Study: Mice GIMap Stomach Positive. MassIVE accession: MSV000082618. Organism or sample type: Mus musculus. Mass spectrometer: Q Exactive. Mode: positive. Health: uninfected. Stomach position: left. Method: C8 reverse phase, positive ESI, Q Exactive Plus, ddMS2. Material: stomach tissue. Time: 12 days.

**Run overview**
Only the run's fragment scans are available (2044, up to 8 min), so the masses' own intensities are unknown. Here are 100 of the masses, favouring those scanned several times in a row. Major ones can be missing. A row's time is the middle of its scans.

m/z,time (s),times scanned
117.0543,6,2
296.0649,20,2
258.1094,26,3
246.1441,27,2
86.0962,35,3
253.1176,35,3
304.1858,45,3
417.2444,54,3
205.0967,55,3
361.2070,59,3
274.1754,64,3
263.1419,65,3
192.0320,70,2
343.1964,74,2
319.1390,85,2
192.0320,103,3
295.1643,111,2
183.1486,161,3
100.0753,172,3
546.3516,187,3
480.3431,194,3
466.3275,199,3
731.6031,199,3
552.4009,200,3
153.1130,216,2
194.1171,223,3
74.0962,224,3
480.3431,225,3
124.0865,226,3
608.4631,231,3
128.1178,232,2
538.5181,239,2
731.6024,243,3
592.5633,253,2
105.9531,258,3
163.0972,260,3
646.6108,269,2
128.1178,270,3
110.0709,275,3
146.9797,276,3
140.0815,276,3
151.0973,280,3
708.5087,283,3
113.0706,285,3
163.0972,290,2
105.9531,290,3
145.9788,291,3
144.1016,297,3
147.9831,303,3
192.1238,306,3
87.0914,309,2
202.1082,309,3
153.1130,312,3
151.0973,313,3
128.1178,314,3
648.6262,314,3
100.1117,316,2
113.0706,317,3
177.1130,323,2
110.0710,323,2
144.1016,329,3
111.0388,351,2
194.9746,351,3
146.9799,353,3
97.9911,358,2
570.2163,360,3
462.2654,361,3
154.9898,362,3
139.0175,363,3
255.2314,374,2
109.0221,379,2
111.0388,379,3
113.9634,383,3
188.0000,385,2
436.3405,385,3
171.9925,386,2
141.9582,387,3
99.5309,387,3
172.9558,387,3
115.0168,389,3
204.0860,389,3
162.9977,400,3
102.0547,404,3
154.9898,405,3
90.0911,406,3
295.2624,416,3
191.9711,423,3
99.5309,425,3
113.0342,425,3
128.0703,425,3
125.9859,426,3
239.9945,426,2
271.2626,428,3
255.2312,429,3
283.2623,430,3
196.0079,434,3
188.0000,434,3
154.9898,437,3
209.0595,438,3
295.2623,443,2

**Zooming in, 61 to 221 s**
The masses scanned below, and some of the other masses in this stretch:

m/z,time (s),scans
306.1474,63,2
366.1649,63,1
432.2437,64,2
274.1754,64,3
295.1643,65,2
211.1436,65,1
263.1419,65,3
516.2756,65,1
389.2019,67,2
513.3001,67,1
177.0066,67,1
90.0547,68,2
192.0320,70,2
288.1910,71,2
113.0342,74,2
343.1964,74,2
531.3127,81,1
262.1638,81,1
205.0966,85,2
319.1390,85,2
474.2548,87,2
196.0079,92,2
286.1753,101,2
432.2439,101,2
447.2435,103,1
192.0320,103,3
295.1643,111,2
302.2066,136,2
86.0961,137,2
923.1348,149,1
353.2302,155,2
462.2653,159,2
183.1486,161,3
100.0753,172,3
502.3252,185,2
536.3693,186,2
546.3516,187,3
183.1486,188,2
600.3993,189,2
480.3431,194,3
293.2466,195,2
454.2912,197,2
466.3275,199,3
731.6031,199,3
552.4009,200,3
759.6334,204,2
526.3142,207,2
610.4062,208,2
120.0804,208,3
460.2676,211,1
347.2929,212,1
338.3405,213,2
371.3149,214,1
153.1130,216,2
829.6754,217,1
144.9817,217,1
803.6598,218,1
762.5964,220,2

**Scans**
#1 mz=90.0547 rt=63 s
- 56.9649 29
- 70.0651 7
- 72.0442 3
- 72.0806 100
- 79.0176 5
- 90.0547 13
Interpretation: Ion formula C3H8NO2+; adduct and structure open. Much of the strong signal is not assigned to this ion.

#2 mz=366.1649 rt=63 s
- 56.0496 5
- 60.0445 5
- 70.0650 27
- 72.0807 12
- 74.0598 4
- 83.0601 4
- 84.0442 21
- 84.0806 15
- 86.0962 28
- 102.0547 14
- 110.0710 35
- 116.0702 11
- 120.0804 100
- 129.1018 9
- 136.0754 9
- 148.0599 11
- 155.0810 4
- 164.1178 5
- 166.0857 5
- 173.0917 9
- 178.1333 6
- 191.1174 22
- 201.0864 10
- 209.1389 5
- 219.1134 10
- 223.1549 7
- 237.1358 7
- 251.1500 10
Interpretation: C17H24N3O6+; most likely C17H23N3O6 as [M+H]+. No structure assigned.
Fragment ions:
  m/z 251.1500 C14H21NO3+•
  m/z 201.0864 C8H13N2O4+
  m/z 191.1174 C11H15N2O+
  m/z 178.1333 C10H16N3+
  m/z 173.0917 C7H13N2O3+
  m/z 166.0857 C9H12NO2+
  m/z 164.1178 C9H14N3+
  m/z 155.0810 C7H11N2O2+
  m/z 148.0599 C5H10NO4+
  m/z 136.0754 C8H10NO+
  m/z 129.1018 C6H13N2O+
  m/z 120.0804 C8H10N+
  m/z 116.0702 C5H10NO2+
  m/z 110.0710 C5H8N3+
  m/z 102.0547 C4H8NO2+
  m/z 86.0962 C5H12N+
  m/z 84.0806 C5H10N+
  m/z 84.0442 C4H6NO+
  m/z 74.0598 C3H8NO+
  m/z 72.0807 C4H10N+
  m/z 70.0650 C4H8N+
  m/z 60.0445 C2H6NO+
  m/z 56.0496 C3H6N+
Ranked candidates for C17H23N3O6 [M+H]+:
  Ala-Phe-Glu, CC(N)C(=O)NC(Cc1ccccc1)C(=O)NC(CCC(=O)O)C(=O)O: 0.08
  Ala-Glu-Phe, CC(N)C(=O)NC(CCC(=O)O)C(=O)NC(Cc1ccccc1)C(=O)O: 0.06
  something else: 0.86

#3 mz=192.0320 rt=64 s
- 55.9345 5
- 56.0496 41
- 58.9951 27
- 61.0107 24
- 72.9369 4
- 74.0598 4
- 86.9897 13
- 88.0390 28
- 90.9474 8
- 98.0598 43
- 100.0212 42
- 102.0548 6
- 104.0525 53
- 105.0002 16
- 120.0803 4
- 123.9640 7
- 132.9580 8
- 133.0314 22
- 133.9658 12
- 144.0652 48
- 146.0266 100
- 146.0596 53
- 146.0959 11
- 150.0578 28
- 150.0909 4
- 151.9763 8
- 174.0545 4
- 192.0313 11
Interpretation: C6H10NO4S+; most likely C6H9NO4S as [M+H]+. No structure assigned. Likely class: Carboxylic acids and derivatives.
Fragment ions:
  m/z 192.0313 C6H10NO4S+ (precursor)
  m/z 146.0266 C5H8NO2S+ (CH2O2 lost)
  m/z 144.0652 C6H10NO3+ (OS lost)
  m/z 133.0314 C5H9O2S+ (CHNO2 lost)
  m/z 132.9580 C3HO4S+ (C3H9N lost)
  m/z 105.0002 C3H5O2S+ (C3H5NO2 lost)
  m/z 104.0525 C4H10NS+ (C2O4 lost)
  m/z 102.0548 C4H8NO2+ (C2H2O2S lost)
  m/z 100.0212 C4H6NS+ (C2H4O4 lost)
  m/z 98.0598 C5H8NO+ (CH2O3S lost)
  m/z 88.0390 C3H6NO2+
  m/z 86.9897 C3H3OS+
  m/z 74.0598 C3H8NO+
  m/z 61.0107 C2H5S+
  m/z 58.9951 C2H3S+
  m/z 56.0496 C3H6N+
Ranked candidates for C6H9NO4S [M+H]+:
  2-methyl-1,3-thiazolidine-2,4-dicarboxylic acid, CC1(C(=O)O)NC(C(=O)O)CS1: 0.29
  2-(carboxymethyl)-1,3-thiazolidine-4-carboxylic acid, O=C(O)CC1NC(C(=O)O)CS1: 0.16
  thiomorpholine-3,5-dicarboxylic acid, O=C(O)C1CSCC(C(=O)O)N1: 0.09
  something else: 0.46

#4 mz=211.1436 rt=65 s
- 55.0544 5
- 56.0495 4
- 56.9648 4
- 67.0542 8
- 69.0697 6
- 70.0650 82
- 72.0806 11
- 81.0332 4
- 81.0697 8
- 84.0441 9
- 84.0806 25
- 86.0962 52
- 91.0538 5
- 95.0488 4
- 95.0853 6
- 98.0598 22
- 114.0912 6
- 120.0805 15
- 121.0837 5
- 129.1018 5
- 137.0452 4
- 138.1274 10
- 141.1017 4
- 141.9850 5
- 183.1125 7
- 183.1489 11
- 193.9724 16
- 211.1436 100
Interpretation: Likely Cyclo(proline-leucine), CC(C)CC1NC(=O)C2CCCN2C1=O or a close isomer (C11H18N2O2, [M+H]+). Likely class: Carboxylic acids and derivatives.
Fragment ions:
  m/z 211.1436 C11H19N2O2+ (precursor)
  m/z 183.1489 C10H19N2O+ (CO lost)
  m/z 183.1125 C9H15N2O2+ (C2H4 lost)
  m/z 141.1017 C7H13N2O+ (C4H6O lost)
  m/z 138.1274 C9H16N+ (C2H3NO2 lost)
  m/z 129.1018 C6H13N2O+ (C5H6O lost)
  m/z 120.0805 C8H10N+ (C3H9NO2 lost)
  m/z 114.0912 C6H12NO+ (C5H7NO lost)
  m/z 98.0598 C5H8NO+
  m/z 95.0853 C7H11+
  m/z 95.0488 C6H7O+
  m/z 91.0538 C7H7+
  m/z 86.0962 C5H12N+
  m/z 84.0806 C5H10N+
  m/z 84.0441 C4H6NO+
  m/z 81.0697 C6H9+
  m/z 81.0332 C5H5O+
  m/z 72.0806 C4H10N+
  m/z 70.0650 C4H8N+
  m/z 69.0697 C5H9+
  m/z 67.0542 C5H7+
  m/z 56.0495 C3H6N+
  m/z 55.0544 C4H7+
Ranked candidates for C11H18N2O2 [M+H]+:
  Cyclo(proline-leucine), CC(C)CC1NC(=O)C2CCCN2C1=O: 0.35
  something else: 0.65

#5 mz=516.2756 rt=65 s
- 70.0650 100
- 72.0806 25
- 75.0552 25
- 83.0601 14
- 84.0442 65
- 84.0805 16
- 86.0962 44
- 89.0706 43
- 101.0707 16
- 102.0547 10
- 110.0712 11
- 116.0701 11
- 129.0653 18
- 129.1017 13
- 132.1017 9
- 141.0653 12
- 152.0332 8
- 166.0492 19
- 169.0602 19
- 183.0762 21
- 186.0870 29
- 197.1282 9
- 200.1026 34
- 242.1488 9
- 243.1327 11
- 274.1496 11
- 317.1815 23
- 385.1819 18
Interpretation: C21H38N7O8+; most likely C21H37N7O8 as [M+H]+. No structure assigned. Likely class: Polypeptides. A better scan would help confirm this.
Fragment ions:
  m/z 385.1819 C15H25N6O6+
  m/z 317.1815 C13H25N4O5+
  m/z 274.1496 C10H20N5O4+
  m/z 243.1327 C11H19N2O4+
  m/z 242.1488 C11H20N3O3+
  m/z 200.1026 C8H14N3O3+
  m/z 197.1282 C10H17N2O2+
  m/z 186.0870 C7H12N3O3+
  m/z 183.0762 C8H11N2O3+
  m/z 169.0602 C7H9N2O3+
  m/z 166.0492 C8H8NO3+
  m/z 152.0332 C7H6NO3+
  m/z 141.0653 C6H9N2O2+
  m/z 132.1017 C6H14NO2+
  m/z 129.1017 C6H13N2O+
  m/z 129.0653 C5H9N2O2+
  m/z 116.0701 C5H10NO2+
  m/z 110.0712 C5H8N3+
  m/z 102.0547 C4H8NO2+
  m/z 101.0707 C4H9N2O+
  m/z 89.0706 C3H9N2O+
  m/z 86.0962 C5H12N+
  m/z 84.0805 C5H10N+
  m/z 84.0442 C4H6NO+
  m/z 83.0601 C4H7N2+
  m/z 75.0552 C2H7N2O+
  m/z 72.0806 C4H10N+
  m/z 70.0650 C4H8N+
Ranked candidates for C21H37N7O8 [M+H]+:
  CC(C)CC(NC(=O)C(CCC(N)=O)NC(=O)C(CCC(N)=O)NC(=O)C(N)CCC(N)=O)C(=O)O (in silico): 0.06
  CCC(C)C(NC(=O)C(CCC(N)=O)NC(=O)C(CCC(N)=O)NC(=O)C(N)CCC(N)=O)C(=O)O (in silico): 0.04
  something else: 0.90

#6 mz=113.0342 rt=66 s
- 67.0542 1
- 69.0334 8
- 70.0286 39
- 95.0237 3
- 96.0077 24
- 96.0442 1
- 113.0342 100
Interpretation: [M+H]+ of C4H4N2O2; a weak lead is Uracil, O=c1cc[nH]c(=O)[nH]1 or something close to it. Likely class: Diazines.
Fragment ions:
  m/z 113.0342 C4H5N2O2+ (precursor)
  m/z 96.0077 C4H2NO2+ (NH3 lost)
  m/z 95.0237 C4H3N2O+ (H2O lost)
  m/z 70.0286 C3H4NO+ (HNCO lost)
Ranked candidates for C4H4N2O2 [M+H]+:
  Uracil, O=c1cc[nH]c(=O)[nH]1: 0.40
  something else: 0.60

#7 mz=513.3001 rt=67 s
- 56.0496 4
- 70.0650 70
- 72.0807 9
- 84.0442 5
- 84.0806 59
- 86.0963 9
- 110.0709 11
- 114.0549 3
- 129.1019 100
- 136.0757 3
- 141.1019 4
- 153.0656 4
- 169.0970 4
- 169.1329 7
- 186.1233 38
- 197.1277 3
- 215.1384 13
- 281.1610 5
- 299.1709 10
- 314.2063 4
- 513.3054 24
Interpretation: Small ions: 169.1329 C9H17N2O+, 129.1019 C6H13N2O+, 110.0709 C5H8N3+, 86.0963 C5H12N+, 84.0806 C5H10N+, 84.0442 C4H6NO+, 72.0807 C4H10N+, 70.0650 C4H8N+.

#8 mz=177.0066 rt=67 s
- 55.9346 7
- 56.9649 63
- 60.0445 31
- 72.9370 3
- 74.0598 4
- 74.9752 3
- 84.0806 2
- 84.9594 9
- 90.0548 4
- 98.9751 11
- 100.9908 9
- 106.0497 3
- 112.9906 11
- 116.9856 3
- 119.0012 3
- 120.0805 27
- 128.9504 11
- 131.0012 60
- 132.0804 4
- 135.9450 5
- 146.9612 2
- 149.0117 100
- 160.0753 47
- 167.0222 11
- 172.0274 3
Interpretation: Likely calcium adduct ion: CaC4H9O5+.

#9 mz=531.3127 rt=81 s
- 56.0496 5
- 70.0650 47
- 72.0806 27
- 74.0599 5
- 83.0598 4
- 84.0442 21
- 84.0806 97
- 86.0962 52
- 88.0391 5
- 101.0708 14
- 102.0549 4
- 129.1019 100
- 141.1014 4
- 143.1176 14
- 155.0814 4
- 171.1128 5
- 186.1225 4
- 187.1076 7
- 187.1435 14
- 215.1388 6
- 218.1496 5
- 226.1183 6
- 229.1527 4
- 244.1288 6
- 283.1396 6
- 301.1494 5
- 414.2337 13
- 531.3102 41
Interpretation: C23H43N6O8+; most likely C23H42N6O8 as [M+H]+. No structure assigned.
Fragment ions:
  m/z 531.3102 C23H43N6O8+ (precursor)
  m/z 414.2337 C18H32N5O6+
  m/z 301.1494 C12H21N4O5+
  m/z 283.1396 C12H19N4O4+
  m/z 244.1288 C10H18N3O4+
  m/z 226.1183 C10H16N3O3+
  m/z 218.1496 C9H20N3O3+
  m/z 215.1388 C10H19N2O3+
  m/z 187.1435 C9H19N2O2+
  m/z 187.1076 C8H15N2O3+
  m/z 186.1225 C8H16N3O2+
  m/z 171.1128 C8H15N2O2+
  m/z 155.0814 C7H11N2O2+
  m/z 143.1176 C7H15N2O+
  m/z 129.1019 C6H13N2O+
  m/z 102.0549 C4H8NO2+
  m/z 101.0708 C4H9N2O+
  m/z 88.0391 C3H6NO2+
  m/z 86.0962 C5H12N+
  m/z 84.0806 C5H10N+
  m/z 84.0442 C4H6NO+
  m/z 74.0599 C3H8NO+
  m/z 72.0806 C4H10N+
  m/z 70.0650 C4H8N+
  m/z 56.0496 C3H6N+
Ranked candidates for C23H42N6O8 [M+H]+:
  CC(C)CC(NC(=O)CN)C(=O)NC(CC(=O)O)C(=O)NC(CCCCN)C(=O)NC(C(=O)O)C(C)C (in silico): 0.15
  something else: 0.85

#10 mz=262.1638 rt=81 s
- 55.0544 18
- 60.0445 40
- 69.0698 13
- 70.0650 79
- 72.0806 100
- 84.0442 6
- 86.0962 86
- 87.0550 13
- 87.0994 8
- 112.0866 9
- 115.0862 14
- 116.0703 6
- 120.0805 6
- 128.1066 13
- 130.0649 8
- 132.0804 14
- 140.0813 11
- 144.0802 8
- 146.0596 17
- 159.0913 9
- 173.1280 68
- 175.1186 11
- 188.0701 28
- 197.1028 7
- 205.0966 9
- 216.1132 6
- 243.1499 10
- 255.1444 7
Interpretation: Tentative composition C12H24NO5+. The call may need more than this one scan.
Fragment ions:
  m/z 69.0698 C5H9+
  m/z 55.0544 C4H7+

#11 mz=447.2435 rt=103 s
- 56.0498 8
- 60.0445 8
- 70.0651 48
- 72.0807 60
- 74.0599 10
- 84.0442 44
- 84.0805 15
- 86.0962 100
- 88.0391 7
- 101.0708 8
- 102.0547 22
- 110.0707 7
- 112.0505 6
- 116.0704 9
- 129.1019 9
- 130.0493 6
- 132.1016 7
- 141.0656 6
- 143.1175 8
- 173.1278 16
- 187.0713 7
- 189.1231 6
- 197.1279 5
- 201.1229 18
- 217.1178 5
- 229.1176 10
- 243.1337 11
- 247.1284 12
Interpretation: C19H35N4O8+; most likely C19H34N4O8 as [M+H]+. No structure assigned.
Fragment ions:
  m/z 247.1284 C10H19N2O5+
  m/z 243.1337 C11H19N2O4+
  m/z 229.1176 C10H17N2O4+
  m/z 217.1178 C9H17N2O4+
  m/z 201.1229 C9H17N2O3+
  m/z 197.1279 C10H17N2O2+
  m/z 189.1231 C8H17N2O3+
  m/z 187.0713 C7H11N2O4+
  m/z 173.1278 C8H17N2O2+
  m/z 143.1175 C7H15N2O+
  m/z 141.0656 C6H9N2O2+
  m/z 132.1016 C6H14NO2+
  m/z 130.0493 C5H8NO3+
  m/z 129.1019 C6H13N2O+
  m/z 116.0704 C5H10NO2+
  m/z 112.0505 C4H6N3O+
  m/z 110.0707 C5H8N3+
  m/z 102.0547 C4H8NO2+
  m/z 101.0708 C4H9N2O+
  m/z 88.0391 C3H6NO2+
  m/z 86.0962 C5H12N+
  m/z 84.0805 C5H10N+
  m/z 84.0442 C4H6NO+
  m/z 74.0599 C3H8NO+
  m/z 72.0807 C4H10N+
  m/z 70.0651 C4H8N+
  m/z 60.0445 C2H6NO+
  m/z 56.0498 C3H6N+

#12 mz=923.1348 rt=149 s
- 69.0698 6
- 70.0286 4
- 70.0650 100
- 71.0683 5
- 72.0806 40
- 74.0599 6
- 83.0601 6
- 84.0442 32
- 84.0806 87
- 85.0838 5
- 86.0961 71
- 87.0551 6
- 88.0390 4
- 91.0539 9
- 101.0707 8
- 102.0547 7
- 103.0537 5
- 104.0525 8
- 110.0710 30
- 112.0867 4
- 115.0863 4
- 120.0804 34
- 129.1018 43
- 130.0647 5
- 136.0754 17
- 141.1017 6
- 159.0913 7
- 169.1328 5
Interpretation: Small ions: 159.0913 C10H11N2+, 141.1017 C7H13N2O+, 136.0754 C8H10NO+, 130.0647 C9H8N+, 129.1018 C6H13N2O+, 120.0804 C8H10N+, 110.0710 C5H8N3+, 102.0547 C4H8NO2+, 101.0707 C4H9N2O+, 91.0539 C7H7+, 87.0551 C3H7N2O+, 86.0961 C5H12N+, 84.0806 C5H10N+, 84.0442 C4H6NO+, 83.0601 C4H7N2+, 74.0599 C3H8NO+, 72.0806 C4H10N+, 70.0650 C4H8N+, 69.0698 C5H9+.

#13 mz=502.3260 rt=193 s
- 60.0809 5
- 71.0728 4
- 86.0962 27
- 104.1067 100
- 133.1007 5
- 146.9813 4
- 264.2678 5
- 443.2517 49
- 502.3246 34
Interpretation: C24H50NNaO6P+; most likely C24H50NO6P as [M+Na]+. No structure assigned. Likely class: Glycerophospholipids.
Fragment ions:
  m/z 502.3246 C24H50NNaO6P+ (precursor)
  m/z 443.2517 C21H41NaO6P+ (C3H9N lost)
  m/z 264.2678 C18H34N+
  m/z 146.9813 C2H5NaO4P+
  m/z 133.1007 C10H13+
  m/z 104.1067 C5H14NO+
  m/z 86.0962 C5H12N+
  m/z 60.0809 C3H10N+

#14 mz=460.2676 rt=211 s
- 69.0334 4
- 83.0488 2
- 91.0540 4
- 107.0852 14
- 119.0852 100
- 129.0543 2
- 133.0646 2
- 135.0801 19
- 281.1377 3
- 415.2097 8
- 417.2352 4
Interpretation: Ranked ion formulas (unconfirmed): C26H38NO6+, score 0.87. Assuming C26H38NO6+: assigned product ions: 415.2097 C24H31O6+, 135.0801 C9H11O+, 119.0852 C9H11+, 107.0852 C8H11+, 91.0540 C7H7+, 69.0334 C4H5O+. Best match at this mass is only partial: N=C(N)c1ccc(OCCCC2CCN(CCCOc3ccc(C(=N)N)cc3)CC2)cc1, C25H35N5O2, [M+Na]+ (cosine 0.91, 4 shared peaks).

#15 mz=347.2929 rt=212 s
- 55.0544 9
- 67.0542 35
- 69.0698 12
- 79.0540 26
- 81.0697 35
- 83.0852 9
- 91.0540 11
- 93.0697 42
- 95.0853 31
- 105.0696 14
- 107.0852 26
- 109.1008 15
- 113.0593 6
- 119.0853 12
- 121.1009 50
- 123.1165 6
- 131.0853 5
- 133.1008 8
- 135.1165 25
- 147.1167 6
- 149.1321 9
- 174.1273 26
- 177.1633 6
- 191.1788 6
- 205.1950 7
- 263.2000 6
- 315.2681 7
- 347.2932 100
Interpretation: Probably FA 23:4, C23H38O2, as [M+H]+.
Fragment ions:
  m/z 347.2932 C23H39O2+ (precursor)
  m/z 315.2681 C22H35O+ (CH4O lost)
  m/z 263.2000 C17H27O2+ (C6H12 lost)
  m/z 205.1950 C15H25+
  m/z 191.1788 C14H23+
  m/z 177.1633 C13H21+
  m/z 149.1321 C11H17+
  m/z 147.1167 C11H15+
  m/z 135.1165 C10H15+
  m/z 133.1008 C10H13+
  m/z 131.0853 C10H11+
  m/z 123.1165 C9H15+
  m/z 121.1009 C9H13+
  m/z 119.0853 C9H11+
  m/z 113.0593 C6H9O2+
  m/z 109.1008 C8H13+
  m/z 107.0852 C8H11+
  m/z 105.0696 C8H9+
  m/z 95.0853 C7H11+
  m/z 93.0697 C7H9+
  m/z 91.0540 C7H7+
  m/z 83.0852 C6H11+
  m/z 81.0697 C6H9+
  m/z 79.0540 C6H7+
  m/z 69.0698 C5H9+
  m/z 67.0542 C5H7+
  m/z 55.0544 C4H7+

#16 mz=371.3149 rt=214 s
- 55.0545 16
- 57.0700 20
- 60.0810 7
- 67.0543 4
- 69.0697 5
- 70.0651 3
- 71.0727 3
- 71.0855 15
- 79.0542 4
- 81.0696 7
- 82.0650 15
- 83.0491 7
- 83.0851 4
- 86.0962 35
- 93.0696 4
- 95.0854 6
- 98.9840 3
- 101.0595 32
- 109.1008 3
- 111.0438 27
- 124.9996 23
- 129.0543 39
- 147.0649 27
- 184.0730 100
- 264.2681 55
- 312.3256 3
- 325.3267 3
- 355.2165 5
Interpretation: Small ions: 147.0649 C6H11O4+, 129.0543 C6H9O3+, 111.0438 C6H7O2+, 101.0595 C5H9O2+, 95.0854 C7H11+, 86.0962 C5H12N+, 83.0491 C5H7O+, 82.0650 C5H8N+, 81.0696 C6H9+, 71.0855 C5H11+, 60.0810 C3H10N+, 57.0700 C4H9+, 55.0545 C4H7+.

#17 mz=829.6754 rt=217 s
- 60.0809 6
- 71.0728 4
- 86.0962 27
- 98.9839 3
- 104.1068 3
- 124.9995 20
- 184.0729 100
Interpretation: Tentative composition C47H94N2O7P+.
Fragment ions:
  m/z 184.0729 C5H15NO4P+
  m/z 124.9995 C2H6O4P+
  m/z 86.0962 C5H12N+
  m/z 60.0809 C3H10N+

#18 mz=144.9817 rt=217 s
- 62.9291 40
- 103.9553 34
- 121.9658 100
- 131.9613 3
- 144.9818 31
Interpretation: Likely inorganic or metal-containing ion.

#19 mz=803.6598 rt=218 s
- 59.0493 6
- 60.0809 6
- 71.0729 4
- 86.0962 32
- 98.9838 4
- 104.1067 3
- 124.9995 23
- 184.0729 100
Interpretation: Small ions: 86.0962 C5H12N+, 60.0809 C3H10N+, 59.0493 C3H7O+.

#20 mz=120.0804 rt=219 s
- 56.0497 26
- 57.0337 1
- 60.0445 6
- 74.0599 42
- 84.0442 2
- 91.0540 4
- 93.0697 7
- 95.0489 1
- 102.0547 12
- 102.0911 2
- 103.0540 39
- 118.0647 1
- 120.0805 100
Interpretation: Ion formula C8H10N+; adduct and structure open.
Fragment ions:
  m/z 120.0805 C8H10N+ (precursor)
  m/z 103.0540 C8H7+ (NH3 lost)
  m/z 93.0697 C7H9+ (HCN lost)
  m/z 91.0540 C7H7+ (CH3N lost)
  m/z 56.0497 C3H6N+ (C5H4 lost)

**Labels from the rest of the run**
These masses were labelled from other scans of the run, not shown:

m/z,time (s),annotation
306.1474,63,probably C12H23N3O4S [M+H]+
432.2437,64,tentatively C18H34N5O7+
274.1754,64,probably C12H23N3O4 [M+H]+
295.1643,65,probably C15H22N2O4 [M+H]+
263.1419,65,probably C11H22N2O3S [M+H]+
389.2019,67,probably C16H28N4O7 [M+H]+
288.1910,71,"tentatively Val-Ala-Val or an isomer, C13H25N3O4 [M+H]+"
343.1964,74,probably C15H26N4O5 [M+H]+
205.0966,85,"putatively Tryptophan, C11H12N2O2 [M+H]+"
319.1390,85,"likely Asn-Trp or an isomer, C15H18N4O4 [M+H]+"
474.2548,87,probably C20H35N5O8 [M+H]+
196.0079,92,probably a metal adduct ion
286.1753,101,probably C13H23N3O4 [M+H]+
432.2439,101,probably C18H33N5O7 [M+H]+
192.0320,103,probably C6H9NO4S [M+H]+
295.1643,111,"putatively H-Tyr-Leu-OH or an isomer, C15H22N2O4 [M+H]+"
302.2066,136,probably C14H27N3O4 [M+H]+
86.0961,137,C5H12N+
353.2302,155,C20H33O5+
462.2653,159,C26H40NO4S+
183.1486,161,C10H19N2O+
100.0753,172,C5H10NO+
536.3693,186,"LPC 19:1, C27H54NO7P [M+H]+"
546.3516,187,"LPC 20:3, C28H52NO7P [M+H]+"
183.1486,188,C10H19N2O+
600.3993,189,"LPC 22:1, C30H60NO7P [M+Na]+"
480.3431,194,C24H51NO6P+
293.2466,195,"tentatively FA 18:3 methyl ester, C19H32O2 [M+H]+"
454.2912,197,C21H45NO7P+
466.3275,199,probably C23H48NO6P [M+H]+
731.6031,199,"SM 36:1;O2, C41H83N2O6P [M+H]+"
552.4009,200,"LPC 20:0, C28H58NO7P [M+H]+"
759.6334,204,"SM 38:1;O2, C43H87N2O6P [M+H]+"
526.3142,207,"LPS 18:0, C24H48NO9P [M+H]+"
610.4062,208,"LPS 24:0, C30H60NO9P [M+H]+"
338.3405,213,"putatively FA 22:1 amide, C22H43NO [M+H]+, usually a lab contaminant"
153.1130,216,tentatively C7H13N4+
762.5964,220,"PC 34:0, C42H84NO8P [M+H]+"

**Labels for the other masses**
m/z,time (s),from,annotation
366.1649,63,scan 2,probably C17H23N3O6 [M+H]+
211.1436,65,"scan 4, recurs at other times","likely Cyclo(proline-leucine) or an isomer, C11H18N2O2 [M+H]+ (perhaps background, or a peak's tail)"
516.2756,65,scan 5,probably C21H37N7O8 [M+H]+
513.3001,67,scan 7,unknown
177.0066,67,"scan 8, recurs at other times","probably a calcium adduct ion (perhaps background, or a peak's tail)"
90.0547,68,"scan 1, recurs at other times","probably C3H8NO2+ (the spectrum may be mixed) (perhaps background, or a peak's tail)"
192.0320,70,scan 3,probably C6H9NO4S [M+H]+
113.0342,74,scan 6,"tentatively Uracil or an isomer, C4H4N2O2 [M+H]+"
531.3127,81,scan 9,probably C23H42N6O8 [M+H]+
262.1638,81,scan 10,tentatively C12H24NO5+
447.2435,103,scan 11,probably C19H34N4O8 [M+H]+
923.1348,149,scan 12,unknown
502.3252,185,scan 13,probably C24H50NO6P [M+Na]+
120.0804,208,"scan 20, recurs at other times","C8H10N+ (perhaps background, or a peak's tail)"
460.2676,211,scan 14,unknown
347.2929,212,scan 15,"likely FA 23:4, C23H38O2 [M+H]+"
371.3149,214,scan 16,unknown
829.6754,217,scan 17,tentatively C47H94N2O7P+
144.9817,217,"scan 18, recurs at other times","probably an inorganic or metal-containing ion (perhaps background, or a peak's tail)"
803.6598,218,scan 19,unknown